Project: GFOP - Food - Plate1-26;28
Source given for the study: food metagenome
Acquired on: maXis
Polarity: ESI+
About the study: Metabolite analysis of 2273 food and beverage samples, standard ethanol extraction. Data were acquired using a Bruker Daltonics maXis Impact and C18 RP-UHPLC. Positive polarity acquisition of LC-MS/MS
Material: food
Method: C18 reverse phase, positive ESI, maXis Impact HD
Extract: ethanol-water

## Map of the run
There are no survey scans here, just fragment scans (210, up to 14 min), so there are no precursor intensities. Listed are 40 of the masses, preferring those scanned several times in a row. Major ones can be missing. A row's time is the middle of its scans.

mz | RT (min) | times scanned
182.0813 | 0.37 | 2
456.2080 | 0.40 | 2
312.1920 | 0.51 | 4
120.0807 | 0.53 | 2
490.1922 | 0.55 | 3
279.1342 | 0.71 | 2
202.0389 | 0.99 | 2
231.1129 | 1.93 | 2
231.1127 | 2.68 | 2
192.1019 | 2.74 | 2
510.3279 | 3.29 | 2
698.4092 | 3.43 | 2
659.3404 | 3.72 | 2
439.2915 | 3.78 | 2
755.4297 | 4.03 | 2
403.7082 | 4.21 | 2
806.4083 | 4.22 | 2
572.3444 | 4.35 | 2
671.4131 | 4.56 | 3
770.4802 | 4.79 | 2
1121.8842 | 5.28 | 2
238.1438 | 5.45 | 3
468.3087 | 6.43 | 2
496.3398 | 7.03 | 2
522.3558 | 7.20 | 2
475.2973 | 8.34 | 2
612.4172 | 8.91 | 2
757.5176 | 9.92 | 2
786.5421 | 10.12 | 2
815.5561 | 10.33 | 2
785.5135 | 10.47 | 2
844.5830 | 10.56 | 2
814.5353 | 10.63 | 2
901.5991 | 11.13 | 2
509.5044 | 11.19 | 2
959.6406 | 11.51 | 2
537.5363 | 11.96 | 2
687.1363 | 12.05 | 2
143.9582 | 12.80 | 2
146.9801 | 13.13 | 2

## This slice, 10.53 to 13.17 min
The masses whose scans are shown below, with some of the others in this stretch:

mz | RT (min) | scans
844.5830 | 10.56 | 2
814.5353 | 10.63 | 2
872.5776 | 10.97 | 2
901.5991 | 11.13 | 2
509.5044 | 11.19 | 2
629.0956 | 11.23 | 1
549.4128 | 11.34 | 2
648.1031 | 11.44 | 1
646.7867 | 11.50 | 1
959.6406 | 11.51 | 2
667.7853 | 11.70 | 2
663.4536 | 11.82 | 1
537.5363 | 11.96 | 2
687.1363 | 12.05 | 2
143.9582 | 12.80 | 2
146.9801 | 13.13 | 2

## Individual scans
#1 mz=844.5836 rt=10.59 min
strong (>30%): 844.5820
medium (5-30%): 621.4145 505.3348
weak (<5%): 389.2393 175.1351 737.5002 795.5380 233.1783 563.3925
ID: Best ion formula, uncertain: C49H83NO8P+. A better scan would help confirm this.

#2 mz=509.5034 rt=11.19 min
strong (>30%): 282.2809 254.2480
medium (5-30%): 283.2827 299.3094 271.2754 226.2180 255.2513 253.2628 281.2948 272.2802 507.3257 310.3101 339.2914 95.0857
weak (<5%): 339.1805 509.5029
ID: Ion formula C32H65N2O2+; adduct and structure open. A better scan would help confirm this.

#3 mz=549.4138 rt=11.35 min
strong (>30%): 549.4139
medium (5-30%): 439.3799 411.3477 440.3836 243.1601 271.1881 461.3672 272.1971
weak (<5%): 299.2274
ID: Best ion formula, uncertain: C31H58NaO6+.
Fragment ions: 243.1601 = C13H23O4+; 271.1881 = C13H28NaO4+; 411.3477 = C25H47O4+ (loss of C6H11NaO2); 439.3799 = C27H51O4+ (loss of C4H7NaO2); 549.4139 = C31H58NaO6+ (precursor)

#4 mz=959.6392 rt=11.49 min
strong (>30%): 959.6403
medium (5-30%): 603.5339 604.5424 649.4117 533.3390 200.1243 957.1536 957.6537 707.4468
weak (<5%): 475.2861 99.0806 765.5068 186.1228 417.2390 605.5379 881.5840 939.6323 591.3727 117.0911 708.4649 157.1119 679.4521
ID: Neutral losses: HF to 939.6323. Small ions: 117.0911 C6H13O2+, 99.0806 C6H11O+. No formula scored well. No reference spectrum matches.

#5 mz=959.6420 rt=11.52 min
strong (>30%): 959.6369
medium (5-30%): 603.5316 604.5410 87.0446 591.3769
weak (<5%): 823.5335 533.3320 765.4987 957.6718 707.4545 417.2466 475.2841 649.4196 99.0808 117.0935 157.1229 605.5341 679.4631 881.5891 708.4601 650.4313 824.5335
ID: Small ions: 157.1229 C9H17O2+, 99.0808 C6H11O+, 87.0446 C4H7O2+. No formula scored well. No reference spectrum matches.

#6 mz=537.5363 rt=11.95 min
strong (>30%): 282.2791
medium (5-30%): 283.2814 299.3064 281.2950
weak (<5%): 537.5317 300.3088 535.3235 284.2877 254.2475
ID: [M+H]+ of C34H68N2O2; a weak lead is N-[2-(hexadecanoylamino)ethyl]hexadecanamide, CCCCCCCCCCCCCCCC(=O)NCCNC(=O)CCCCCCCCCCCCCCC or something close to it. Class: Fatty Acyls.
Fragment ions: 281.2950 = C18H37N2+; 282.2791 = C18H36NO+; 299.3064 = C18H39N2O+; 537.5317 = C34H69N2O2+ (precursor)

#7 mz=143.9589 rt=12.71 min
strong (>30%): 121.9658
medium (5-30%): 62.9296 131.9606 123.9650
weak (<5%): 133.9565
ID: Reads as inorganic or metal-containing ion.

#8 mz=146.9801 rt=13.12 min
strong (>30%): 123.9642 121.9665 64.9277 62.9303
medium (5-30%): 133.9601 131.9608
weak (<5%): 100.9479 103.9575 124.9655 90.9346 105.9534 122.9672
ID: Reads as inorganic or metal-containing ion.

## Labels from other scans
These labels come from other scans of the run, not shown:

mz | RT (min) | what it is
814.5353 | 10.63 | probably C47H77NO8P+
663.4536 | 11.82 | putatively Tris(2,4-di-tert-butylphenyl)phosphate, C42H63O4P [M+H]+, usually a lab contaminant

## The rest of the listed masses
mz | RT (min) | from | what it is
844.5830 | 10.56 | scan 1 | tentatively C49H83NO8P+
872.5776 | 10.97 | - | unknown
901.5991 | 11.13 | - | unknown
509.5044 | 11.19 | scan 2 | probably C32H65N2O2+
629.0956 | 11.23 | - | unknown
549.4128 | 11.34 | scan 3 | tentatively C31H58NaO6+
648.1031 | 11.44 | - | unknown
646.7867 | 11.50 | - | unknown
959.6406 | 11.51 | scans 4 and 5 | unknown
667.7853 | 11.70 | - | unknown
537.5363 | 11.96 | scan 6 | tentatively N-[2-(hexadecanoylamino)ethyl]hexadecanamide or an isomer, C34H68N2O2 [M+H]+, usually a lab contaminant
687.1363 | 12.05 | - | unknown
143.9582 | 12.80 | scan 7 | probably an inorganic or metal-containing ion
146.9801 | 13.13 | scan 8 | probably an inorganic or metal-containing ion